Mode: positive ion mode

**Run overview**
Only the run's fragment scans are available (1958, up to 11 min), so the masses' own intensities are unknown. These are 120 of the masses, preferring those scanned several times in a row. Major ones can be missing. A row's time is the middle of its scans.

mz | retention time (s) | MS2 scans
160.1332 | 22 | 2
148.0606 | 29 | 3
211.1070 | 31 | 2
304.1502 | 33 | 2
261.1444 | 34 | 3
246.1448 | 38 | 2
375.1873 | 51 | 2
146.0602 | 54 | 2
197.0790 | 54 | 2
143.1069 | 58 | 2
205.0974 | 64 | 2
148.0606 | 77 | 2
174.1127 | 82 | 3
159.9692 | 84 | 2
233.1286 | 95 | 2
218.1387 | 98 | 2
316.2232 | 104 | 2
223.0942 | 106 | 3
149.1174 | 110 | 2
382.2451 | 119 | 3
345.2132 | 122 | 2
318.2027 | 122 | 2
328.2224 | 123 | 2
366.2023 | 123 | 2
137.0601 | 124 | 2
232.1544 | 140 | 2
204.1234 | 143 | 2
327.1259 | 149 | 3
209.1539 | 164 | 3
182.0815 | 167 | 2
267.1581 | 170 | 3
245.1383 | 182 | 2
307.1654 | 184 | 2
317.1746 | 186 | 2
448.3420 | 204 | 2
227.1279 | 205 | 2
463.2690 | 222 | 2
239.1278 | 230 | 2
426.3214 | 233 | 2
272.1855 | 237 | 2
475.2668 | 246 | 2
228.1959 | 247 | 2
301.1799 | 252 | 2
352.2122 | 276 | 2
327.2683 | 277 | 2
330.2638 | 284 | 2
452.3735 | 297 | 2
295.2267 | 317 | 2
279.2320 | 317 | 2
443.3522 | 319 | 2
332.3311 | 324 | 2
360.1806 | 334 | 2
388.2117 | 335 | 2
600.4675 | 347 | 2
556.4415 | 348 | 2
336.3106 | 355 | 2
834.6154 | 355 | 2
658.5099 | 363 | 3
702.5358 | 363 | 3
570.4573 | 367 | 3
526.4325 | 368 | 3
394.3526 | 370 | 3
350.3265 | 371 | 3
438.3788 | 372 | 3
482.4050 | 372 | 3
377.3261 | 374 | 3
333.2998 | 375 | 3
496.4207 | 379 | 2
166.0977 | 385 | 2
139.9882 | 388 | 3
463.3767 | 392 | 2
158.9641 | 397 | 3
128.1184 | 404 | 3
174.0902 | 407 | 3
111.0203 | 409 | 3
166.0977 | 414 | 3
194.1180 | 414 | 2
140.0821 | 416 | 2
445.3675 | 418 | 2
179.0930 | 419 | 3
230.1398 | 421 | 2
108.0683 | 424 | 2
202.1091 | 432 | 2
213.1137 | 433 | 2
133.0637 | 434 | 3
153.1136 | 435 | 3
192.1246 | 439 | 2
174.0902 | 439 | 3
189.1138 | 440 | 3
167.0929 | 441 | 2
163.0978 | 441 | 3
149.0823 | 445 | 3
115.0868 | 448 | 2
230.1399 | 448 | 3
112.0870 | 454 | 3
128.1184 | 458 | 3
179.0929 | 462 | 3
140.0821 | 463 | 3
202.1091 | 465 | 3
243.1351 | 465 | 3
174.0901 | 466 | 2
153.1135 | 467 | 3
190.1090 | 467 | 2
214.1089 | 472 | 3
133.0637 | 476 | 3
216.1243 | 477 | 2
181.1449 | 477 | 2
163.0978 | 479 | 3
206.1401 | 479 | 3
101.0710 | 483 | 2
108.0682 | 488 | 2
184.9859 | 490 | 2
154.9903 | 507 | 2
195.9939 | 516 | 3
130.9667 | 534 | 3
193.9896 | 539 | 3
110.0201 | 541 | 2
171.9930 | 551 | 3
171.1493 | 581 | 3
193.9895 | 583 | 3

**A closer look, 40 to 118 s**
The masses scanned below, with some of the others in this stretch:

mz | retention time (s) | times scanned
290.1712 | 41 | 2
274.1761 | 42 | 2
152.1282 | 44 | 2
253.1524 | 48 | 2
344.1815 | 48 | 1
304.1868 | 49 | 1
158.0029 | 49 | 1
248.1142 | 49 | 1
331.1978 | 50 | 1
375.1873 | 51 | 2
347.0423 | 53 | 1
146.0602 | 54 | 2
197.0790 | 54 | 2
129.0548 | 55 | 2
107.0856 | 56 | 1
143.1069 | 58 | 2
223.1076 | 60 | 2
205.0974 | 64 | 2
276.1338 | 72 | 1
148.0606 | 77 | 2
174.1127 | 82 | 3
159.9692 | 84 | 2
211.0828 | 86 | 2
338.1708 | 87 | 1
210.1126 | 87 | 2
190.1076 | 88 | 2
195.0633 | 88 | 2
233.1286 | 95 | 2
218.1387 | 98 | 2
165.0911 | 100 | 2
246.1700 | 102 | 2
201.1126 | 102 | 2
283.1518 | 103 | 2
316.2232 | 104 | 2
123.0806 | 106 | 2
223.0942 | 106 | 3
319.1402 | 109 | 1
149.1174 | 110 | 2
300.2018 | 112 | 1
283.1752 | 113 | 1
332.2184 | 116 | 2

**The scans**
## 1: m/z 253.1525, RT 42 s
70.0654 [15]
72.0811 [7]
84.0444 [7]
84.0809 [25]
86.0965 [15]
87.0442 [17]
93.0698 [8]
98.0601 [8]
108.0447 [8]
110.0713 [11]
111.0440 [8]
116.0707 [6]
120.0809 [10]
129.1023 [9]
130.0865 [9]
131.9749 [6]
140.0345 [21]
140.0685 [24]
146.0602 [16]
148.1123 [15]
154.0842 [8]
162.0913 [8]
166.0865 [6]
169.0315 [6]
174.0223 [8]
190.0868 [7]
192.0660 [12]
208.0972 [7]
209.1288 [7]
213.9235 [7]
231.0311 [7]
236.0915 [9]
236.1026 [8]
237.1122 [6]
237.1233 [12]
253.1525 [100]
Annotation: C11H22N2NaO3+; most likely C11H22N2O3 as [M+Na]+. No structure assigned. This scan alone may not settle the call.
Peak assignments:
- 253.1525 precursor
- 166.0865 C9H12NO2+
- 162.0913 C10H12NO+
- 154.0842 C6H13NNaO2+ (C5H9NO lost)
- 148.1123 C10H14N+
- 140.0685 C5H11NNaO2+ (C6H11NO lost)
- 130.0865 C6H12NO2+ (C5H10NNaO lost)
- 129.1023 C6H13N2O+ (C5H9NaO2 lost)
- 120.0809 C8H10N+
- 116.0707 C5H10NO2+ (C6H12NNaO lost)
- 111.0440 C6H7O2+
- 108.0447 C6H6NO+
- 98.0601 C5H8NO+ (C6H14NNaO2 lost)
- 93.0698 C7H9+
- 87.0442 C4H7O2+ (C7H15N2NaO lost)
- 86.0965 C5H12N+ (C6H10NNaO3 lost)
- 84.0809 C5H10N+ (C6H12NNaO3 lost)
- 84.0444 C4H6NO+ (C7H16NNaO2 lost)
- 72.0811 C4H10N+ (C7H12NNaO3 lost)
- 70.0654 C4H8N+ (C7H14NNaO3 lost)

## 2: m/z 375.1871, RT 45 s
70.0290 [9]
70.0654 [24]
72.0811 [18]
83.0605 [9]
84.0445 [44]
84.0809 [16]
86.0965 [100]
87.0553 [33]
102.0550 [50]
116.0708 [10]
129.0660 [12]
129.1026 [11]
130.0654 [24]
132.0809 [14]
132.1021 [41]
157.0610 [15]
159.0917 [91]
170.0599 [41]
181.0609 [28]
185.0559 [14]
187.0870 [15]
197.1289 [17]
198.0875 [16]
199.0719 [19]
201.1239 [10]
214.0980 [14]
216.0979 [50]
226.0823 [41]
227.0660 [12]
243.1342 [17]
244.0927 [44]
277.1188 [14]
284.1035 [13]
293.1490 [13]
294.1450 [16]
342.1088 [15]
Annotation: Tentative composition C15H27N4O7+. This scan alone may not settle the call.
Chance of each structure for C15H26N4O7 [M+H]+:
- Asp-Ile-Gln, CCC(C)C(NC(=O)C(N)CC(=O)O)C(=O)NC(CCC(N)=O)C(=O)O 13%
- Leu-Asp-Gln, CC(C)CC(N)C(=O)NC(CC(=O)O)C(=O)NC(CCC(N)=O)C(=O)O 7%
- Leu-Asn-Glu, CC(C)CC(N)C(=O)NC(CC(N)=O)C(=O)NC(CCC(=O)O)C(=O)O 5%
- not listed 75%
Peak assignments:
- 294.1450 C14H20N3O4+
- 277.1188 C14H17N2O4+
- 244.0927 C9H14N3O5+ (C6H13NO2 lost)
- 243.1342 C11H19N2O4+ (C4H8N2O3 lost)
- 227.0660 C9H11N2O5+ (C6H16N2O2 lost)
- 226.0823 C9H12N3O4+ (C6H15NO3 lost)
- 216.0979 C8H14N3O4+ (C7H13NO3 lost)
- 214.0980 C12H12N3O+
- 201.1239 C9H17N2O3+ (C6H10N2O4 lost)
- 199.0719 C8H11N2O4+ (C7H16N2O3 lost)
- 198.0875 C8H12N3O3+ (C7H15NO4 lost)
- 197.1289 C10H17N2O2+ (C5H10N2O5 lost)
- 187.0870 C11H11N2O+
- 185.0559 C7H9N2O4+ (C8H18N2O3 lost)
- 181.0609 C8H9N2O3+ (C7H18N2O4 lost)
- 170.0599 C11H8NO+
- 159.0917 C10H11N2+
- 157.0610 C6H9N2O3+
- 132.1021 C6H14NO2+
- 132.0809 C9H10N+
- 130.0654 C9H8N+
- 129.1026 C6H13N2O+
- 129.0660 C5H9N2O2+
- 116.0708 C5H10NO2+
- 102.0550 C4H8NO2+
- 87.0553 C3H7N2O+
- 86.0965 C5H12N+
- 84.0809 C5H10N+
- 84.0445 C4H6NO+
- 83.0605 C4H7N2+
- 72.0811 C4H10N+
- 70.0654 C4H8N+
- 70.0290 C3H4NO+

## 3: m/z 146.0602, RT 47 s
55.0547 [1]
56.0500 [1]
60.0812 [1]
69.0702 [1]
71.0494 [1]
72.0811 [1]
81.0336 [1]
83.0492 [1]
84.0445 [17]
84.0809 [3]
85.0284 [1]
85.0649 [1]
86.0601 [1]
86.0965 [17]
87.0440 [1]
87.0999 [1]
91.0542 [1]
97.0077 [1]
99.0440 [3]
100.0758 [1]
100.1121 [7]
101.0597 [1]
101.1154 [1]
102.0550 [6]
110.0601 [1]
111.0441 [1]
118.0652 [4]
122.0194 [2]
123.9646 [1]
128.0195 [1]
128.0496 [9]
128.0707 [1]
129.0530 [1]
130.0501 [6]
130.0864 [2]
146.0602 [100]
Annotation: Ion formula C9H8NO+; adduct and structure open. This scan alone may not settle the call.

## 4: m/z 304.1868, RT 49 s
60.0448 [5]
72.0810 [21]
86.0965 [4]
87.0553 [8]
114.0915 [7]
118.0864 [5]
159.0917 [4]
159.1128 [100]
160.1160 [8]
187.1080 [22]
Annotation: [M+H]+ of C13H25N3O5; a weak lead is Ser-Val-Val, CC(C)C(NC(=O)C(NC(=O)C(N)CO)C(C)C)C(=O)O or something close to it.
Peak assignments:
- 187.1080 C8H15N2O3+ (C5H11NO2 lost)
- 159.1128 C7H15N2O2+ (C6H11NO3 lost)
- 118.0864 C5H12NO2+ (C8H14N2O3 lost)
- 114.0915 C6H12NO+ (C7H14N2O4 lost)
- 87.0553 C3H7N2O+
- 86.0965 C5H12N+
- 72.0810 C4H10N+
- 60.0448 C2H6NO+

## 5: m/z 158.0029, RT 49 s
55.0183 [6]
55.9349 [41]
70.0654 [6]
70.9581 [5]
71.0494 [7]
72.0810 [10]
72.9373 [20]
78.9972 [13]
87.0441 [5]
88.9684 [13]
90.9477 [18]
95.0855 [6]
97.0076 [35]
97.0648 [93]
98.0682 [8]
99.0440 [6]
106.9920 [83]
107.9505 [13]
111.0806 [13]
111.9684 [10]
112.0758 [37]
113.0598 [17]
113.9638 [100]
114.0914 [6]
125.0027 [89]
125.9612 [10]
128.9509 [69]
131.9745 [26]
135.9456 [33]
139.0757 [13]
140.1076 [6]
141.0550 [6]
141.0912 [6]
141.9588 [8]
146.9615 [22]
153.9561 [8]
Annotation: Reads as iron adduct ion (FeC5H10O2+).

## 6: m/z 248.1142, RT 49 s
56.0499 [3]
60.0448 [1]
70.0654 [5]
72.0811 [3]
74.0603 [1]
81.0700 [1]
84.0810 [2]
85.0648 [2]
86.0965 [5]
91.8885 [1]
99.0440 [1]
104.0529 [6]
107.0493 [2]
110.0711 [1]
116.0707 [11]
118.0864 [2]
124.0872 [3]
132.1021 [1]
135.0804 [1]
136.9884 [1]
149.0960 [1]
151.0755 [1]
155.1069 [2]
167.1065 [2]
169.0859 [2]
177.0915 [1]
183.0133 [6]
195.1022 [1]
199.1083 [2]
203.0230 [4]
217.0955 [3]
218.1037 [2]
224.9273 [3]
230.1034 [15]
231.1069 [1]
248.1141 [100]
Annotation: C11H14N5O2+; most likely C11H13N5O2 as [M+H]+. No structure assigned. This scan alone may not settle the call.
Peak assignments:
- 248.1141 precursor
- 230.1034 C11H12N5O+ (H2O lost)
- 218.1037 C10H12N5O+ (CH2O lost)
- 217.0955 C10H11N5O+•
- 124.0872 C6H10N3+ (C5H4N2O2 lost)
- 116.0707 C5H10NO2+ (C6H4N4 lost)
- 110.0711 C5H8N3+ (C6H6N2O2 lost)
- 107.0493 C7H7O+ (C4H7N5O lost)
- 99.0440 C5H7O2+ (C6H7N5 lost)
- 85.0648 C5H9O+ (C6H5N5O lost)
- 84.0810 C5H10N+ (C6H4N4O2 lost)
- 81.0700 C6H9+ (C5H5N5O2 lost)
- 74.0603 C3H8NO+ (C8H6N4O lost)
- 72.0811 C4H10N+ (C7H4N4O2 lost)
- 70.0654 C4H8N+ (C7H6N4O2 lost)
- 60.0448 C2H6NO+ (C9H8N4O lost)
- 56.0499 C3H6N+ (C8H8N4O2 lost)

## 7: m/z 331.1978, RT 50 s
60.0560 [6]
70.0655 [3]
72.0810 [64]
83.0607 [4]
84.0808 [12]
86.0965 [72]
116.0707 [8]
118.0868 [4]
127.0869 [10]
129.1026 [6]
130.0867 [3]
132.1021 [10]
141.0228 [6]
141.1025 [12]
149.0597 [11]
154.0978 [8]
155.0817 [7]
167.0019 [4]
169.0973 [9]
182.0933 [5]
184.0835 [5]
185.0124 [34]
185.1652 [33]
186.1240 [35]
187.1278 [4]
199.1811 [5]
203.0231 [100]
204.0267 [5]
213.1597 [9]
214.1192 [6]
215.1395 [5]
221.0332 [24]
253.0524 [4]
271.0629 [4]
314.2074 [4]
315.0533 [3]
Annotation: Ion formula C14H27N4O5+; adduct and structure open. This scan alone may not settle the call.
Peak assignments:
- 215.1395 C10H19N2O3+ (C4H8N2O2 lost)
- 214.1192 C9H16N3O3+ (C5H11NO2 lost)
- 213.1597 C11H21N2O2+ (C3H6N2O3 lost)
- 199.1811 C11H23N2O+ (C3H4N2O4 lost)
- 186.1240 C8H16N3O2+ (C6H11NO3 lost)
- 185.1652 C10H21N2O+ (C4H6N2O4 lost)
- 182.0933 C8H12N3O2+ (C6H15NO3 lost)
- 169.0973 C8H13N2O2+ (C6H14N2O3 lost)
- 155.0817 C7H11N2O2+ (C7H16N2O3 lost)
- 154.0978 C7H12N3O+ (C7H15NO4 lost)
- 149.0597 C9H9O2+
- 141.1025 C7H13N2O+ (C7H14N2O4 lost)
- 132.1021 C6H14NO2+ (C8H13N3O3 lost)
- 129.1026 C6H13N2O+
- 127.0869 C6H11N2O+
- 116.0707 C5H10NO2+
- 86.0965 C5H12N+
- 84.0808 C5H10N+
- 83.0607 C4H7N2+
- 72.0810 C4H10N+

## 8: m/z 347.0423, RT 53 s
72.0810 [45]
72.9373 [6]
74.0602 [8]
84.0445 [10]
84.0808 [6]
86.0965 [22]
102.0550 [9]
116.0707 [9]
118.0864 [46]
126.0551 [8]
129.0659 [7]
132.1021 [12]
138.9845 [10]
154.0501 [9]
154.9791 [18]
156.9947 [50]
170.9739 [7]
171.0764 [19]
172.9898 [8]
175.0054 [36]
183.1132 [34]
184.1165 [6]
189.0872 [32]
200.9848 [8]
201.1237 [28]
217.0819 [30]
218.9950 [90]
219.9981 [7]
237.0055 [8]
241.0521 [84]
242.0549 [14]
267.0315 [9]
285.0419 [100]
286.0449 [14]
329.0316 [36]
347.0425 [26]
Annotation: Reads as iron adduct ion (FeC12H19O8+).

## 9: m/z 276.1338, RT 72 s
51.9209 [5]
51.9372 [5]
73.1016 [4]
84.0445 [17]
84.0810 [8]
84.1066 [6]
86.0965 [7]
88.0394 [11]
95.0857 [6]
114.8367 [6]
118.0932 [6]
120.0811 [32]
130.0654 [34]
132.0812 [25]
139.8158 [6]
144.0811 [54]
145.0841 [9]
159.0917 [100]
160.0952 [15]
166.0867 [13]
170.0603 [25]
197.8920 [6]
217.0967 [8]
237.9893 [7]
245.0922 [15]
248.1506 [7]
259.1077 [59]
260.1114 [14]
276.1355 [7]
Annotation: [M+H]+ of C14H17N3O3; probably tryptophylalanine, CC(NC(=O)C(N)Cc1c[nH]c2ccccc12)C(=O)O or a near isomer.
Peak assignments:
- 276.1355 precursor
- 259.1077 C14H15N2O3+ (NH3 lost)
- 245.0922 C13H13N2O3+ (CH5N lost)
- 217.0967 C12H13N2O2+ (C2H5NO lost)
- 170.0603 C11H8NO+ (C3H10N2O2 lost)
- 166.0867 C9H12NO2+ (C5H6N2O lost)
- 159.0917 C10H11N2+ (C4H7NO3 lost)
- 144.0811 C10H10N+ (C4H8N2O3 lost)
- 132.0812 C9H10N+ (C5H8N2O3 lost)
- 130.0654 C9H8N+ (C5H10N2O3 lost)
- 120.0811 C8H10N+ (C6H8N2O3 lost)
- 95.0857 C7H11+ (C7H7N3O3 lost)
- 88.0394 C3H6NO2+ (C11H12N2O lost)
- 86.0965 C5H12N+ (C9H6N2O3 lost)
- 84.0810 C5H10N+ (C9H8N2O3 lost)
- 84.0445 C4H6NO+ (C10H12N2O2 lost)
- 73.1016 C5H13+

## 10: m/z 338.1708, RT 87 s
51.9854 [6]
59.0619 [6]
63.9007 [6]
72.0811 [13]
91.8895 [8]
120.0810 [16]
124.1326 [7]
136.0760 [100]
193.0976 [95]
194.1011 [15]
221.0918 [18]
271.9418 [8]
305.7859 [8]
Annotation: [M+H]+ of C16H23N3O5; a weak lead is Gly-Tyr-Val, CC(C)C(NC(=O)C(Cc1ccc(O)cc1)NC(=O)CN)C(=O)O or something close to it.
Chance of each structure for C16H23N3O5 [M+H]+:
- Gly-Tyr-Val, CC(C)C(NC(=O)C(Cc1ccc(O)cc1)NC(=O)CN)C(=O)O 43%
- Tyr-Gly-Val, CC(C)C(NC(=O)CNC(=O)C(N)Cc1ccc(O)cc1)C(=O)O 3%
- not listed 54%
Peak assignments:
- 221.0918 C11H13N2O3+ (C5H11NO2 lost)
- 193.0976 C10H13N2O2+ (C6H11NO3 lost)
- 136.0760 C8H10NO+
- 120.0810 C8H10N+
- 72.0811 C4H10N+

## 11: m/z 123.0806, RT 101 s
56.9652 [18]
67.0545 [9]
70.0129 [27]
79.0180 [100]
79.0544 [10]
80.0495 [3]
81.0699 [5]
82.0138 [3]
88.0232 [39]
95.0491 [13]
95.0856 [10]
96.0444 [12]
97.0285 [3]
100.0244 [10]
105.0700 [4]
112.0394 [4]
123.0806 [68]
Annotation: C8H11O+; most likely C8H10O as [M+H]+. No structure assigned.
Peak assignments:
- 123.0806 precursor
- 95.0856 C7H11+ (CO lost)
- 95.0491 C6H7O+ (C2H4 lost)
- 81.0699 C6H9+ (C2H2O lost)
- 79.0544 C6H7+ (C2H4O lost)
- 79.0180 C5H3O+ (C3H8 lost)
- 67.0545 C5H7+ (C3H4O lost)

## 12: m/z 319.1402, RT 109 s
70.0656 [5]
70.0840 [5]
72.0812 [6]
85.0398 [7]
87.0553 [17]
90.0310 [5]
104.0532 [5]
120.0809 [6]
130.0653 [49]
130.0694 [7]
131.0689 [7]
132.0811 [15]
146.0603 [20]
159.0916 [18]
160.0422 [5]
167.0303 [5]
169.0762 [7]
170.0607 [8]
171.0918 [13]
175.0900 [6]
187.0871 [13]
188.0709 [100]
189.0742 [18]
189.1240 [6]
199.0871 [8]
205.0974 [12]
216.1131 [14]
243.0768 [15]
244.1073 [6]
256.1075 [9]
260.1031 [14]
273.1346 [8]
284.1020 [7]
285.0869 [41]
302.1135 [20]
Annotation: [M+H]+ of C15H18N4O4; probably Asn-Trp, NC(=O)CC(N)C(=O)NC(Cc1c[nH]c2ccccc12)C(=O)O or a near isomer.
Peak assignments:
- 302.1135 C15H16N3O4+ (NH3 lost)
- 273.1346 C14H17N4O2+ (CH2O2 lost)
- 260.1031 C13H14N3O3+ (C2H5NO lost)
- 256.1075 C14H14N3O2+ (CH5NO2 lost)
- 244.1073 C13H14N3O2+ (C2H5NO2 lost)
- 243.0768 C13H11N2O3+ (C2H8N2O lost)
- 216.1131 C12H14N3O+ (C3H5NO3 lost)
- 205.0974 C11H13N2O2+ (C4H6N2O2 lost)
- 199.0871 C12H11N2O+ (C3H8N2O3 lost)
- 188.0709 C11H10NO2+ (C4H9N3O2 lost)
- 187.0871 C11H11N2O+ (C4H8N2O3 lost)
- 171.0918 C11H11N2+ (C4H8N2O4 lost)
- 170.0607 C11H8NO+ (C4H11N3O3 lost)
- 169.0762 C11H9N2+ (C4H10N2O4 lost)
- 159.0916 C10H11N2+ (C5H8N2O4 lost)
- 146.0603 C9H8NO+ (C6H11N3O3 lost)
- 132.0811 C9H10N+ (C6H9N3O4 lost)
- 130.0653 C9H8N+ (C6H11N3O4 lost)
- 120.0809 C8H10N+ (C7H9N3O4 lost)
- 87.0553 C3H7N2O+
- 85.0398 C3H5N2O+
- 72.0812 C4H10N+
- 70.0656 C4H8N+

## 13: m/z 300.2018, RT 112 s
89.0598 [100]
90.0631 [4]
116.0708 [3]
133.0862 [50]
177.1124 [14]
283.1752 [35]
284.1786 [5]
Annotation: [M+NH4]+ of C12H26O7: Hexaethylene glycol, OCCOCCOCCOCCOCCOCCO.
Chance of each structure for C12H26O7 [M+NH4]+:
- Hexaethylene glycol, OCCOCCOCCOCCOCCOCCO 94%
- not listed 6%
Peak assignments:
- 283.1752 C12H27O7+ (NH3 lost)
- 133.0862 C6H13O3+
- 89.0598 C4H9O2+

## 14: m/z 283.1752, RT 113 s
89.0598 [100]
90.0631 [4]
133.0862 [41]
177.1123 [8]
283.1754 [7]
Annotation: Comes out with scan 13, and together they fit one molecule, C12H26O7, as [M+NH4]+ there and [M+H]+ here. C12H26O7, seen as [M+H]+. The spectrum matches Hexaethylene glycol, OCCOCCOCCOCCOCCOCCO (MSI level 2).
Peak assignments:
- 283.1754 precursor
- 177.1123 C8H17O4+ (C4H10O3 lost)
- 133.0862 C6H13O3+ (C6H14O4 lost)
- 89.0598 C4H9O2+ (C8H18O5 lost)

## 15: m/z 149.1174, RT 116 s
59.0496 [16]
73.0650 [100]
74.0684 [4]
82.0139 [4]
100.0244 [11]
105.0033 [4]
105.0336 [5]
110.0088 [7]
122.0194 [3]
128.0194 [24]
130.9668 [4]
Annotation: C7H17O3+; most likely C7H16O3 as [M+H]+. No structure assigned.
Peak assignments:
- 73.0650 C4H9O+ (C3H8O2 lost)
- 59.0496 C3H7O+ (C4H10O2 lost)

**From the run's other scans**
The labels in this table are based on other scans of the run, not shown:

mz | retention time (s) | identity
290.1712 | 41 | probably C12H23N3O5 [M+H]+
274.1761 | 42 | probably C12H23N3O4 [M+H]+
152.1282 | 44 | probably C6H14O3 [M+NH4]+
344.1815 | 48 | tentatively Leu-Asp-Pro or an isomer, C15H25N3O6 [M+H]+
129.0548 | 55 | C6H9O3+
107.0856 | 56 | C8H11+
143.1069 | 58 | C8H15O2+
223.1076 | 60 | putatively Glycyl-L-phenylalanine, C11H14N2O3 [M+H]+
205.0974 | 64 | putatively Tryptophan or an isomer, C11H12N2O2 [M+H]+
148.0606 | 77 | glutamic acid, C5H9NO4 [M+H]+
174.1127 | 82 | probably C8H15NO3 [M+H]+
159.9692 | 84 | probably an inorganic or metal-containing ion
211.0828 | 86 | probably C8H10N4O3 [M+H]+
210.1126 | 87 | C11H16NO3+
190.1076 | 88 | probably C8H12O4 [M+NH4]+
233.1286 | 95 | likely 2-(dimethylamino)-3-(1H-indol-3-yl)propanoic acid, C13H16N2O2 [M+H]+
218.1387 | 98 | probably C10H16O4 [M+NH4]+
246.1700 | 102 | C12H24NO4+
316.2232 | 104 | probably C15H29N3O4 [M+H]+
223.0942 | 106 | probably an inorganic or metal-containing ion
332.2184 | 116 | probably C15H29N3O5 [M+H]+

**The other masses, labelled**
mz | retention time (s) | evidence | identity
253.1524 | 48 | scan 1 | probably C11H22N2O3 [M+Na]+
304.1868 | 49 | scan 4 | tentatively Ser-Val-Val or an isomer, C13H25N3O5 [M+H]+
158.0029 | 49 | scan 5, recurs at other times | probably an iron adduct ion (perhaps background, or a peak's tail)
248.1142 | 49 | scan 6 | probably C11H13N5O2 [M+H]+
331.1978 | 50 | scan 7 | probably C14H27N4O5+
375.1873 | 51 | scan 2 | tentatively C15H27N4O7+
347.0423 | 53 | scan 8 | probably an iron adduct ion
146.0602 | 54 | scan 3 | probably C9H8NO+
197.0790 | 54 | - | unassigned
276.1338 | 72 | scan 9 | likely tryptophylalanine or an isomer, C14H17N3O3 [M+H]+
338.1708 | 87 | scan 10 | tentatively Gly-Tyr-Val or an isomer, C16H23N3O5 [M+H]+
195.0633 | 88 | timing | probably [M+Na]+ of the molecule that gives 190.1076 (C8H12O4)
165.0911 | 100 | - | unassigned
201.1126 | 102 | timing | probably [M+H]+ of the molecule that gives 218.1387 (C10H16O4)
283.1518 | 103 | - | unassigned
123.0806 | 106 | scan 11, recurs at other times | probably C8H10O [M+H]+ (perhaps background, or a peak's tail)
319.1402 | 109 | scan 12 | likely Asn-Trp or an isomer, C15H18N4O4 [M+H]+
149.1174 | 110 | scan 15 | probably C7H16O3 [M+H]+
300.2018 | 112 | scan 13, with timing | probably [M+NH4]+ of the molecule that gives 283.1752 (putatively Hexaethylene glycol), usually a lab contaminant
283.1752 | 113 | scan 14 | putatively Hexaethylene glycol, C12H26O7 [M+H]+, usually a lab contaminant

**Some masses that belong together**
- At 88 s, 2 masses probably come from one molecule, C8H12O4: 190.1076 [M+NH4]+ and 195.0633 [M+Na]+.
- At 98 s, 2 masses probably come from one molecule, C10H16O4: 218.1387 [M+NH4]+ and 201.1126 [M+H]+.
- At 113 s, 2 masses probably come from one molecule, putatively Hexaethylene glycol (C12H26O7), usually a lab contaminant: 283.1752 [M+H]+ and 300.2018 [M+NH4]+.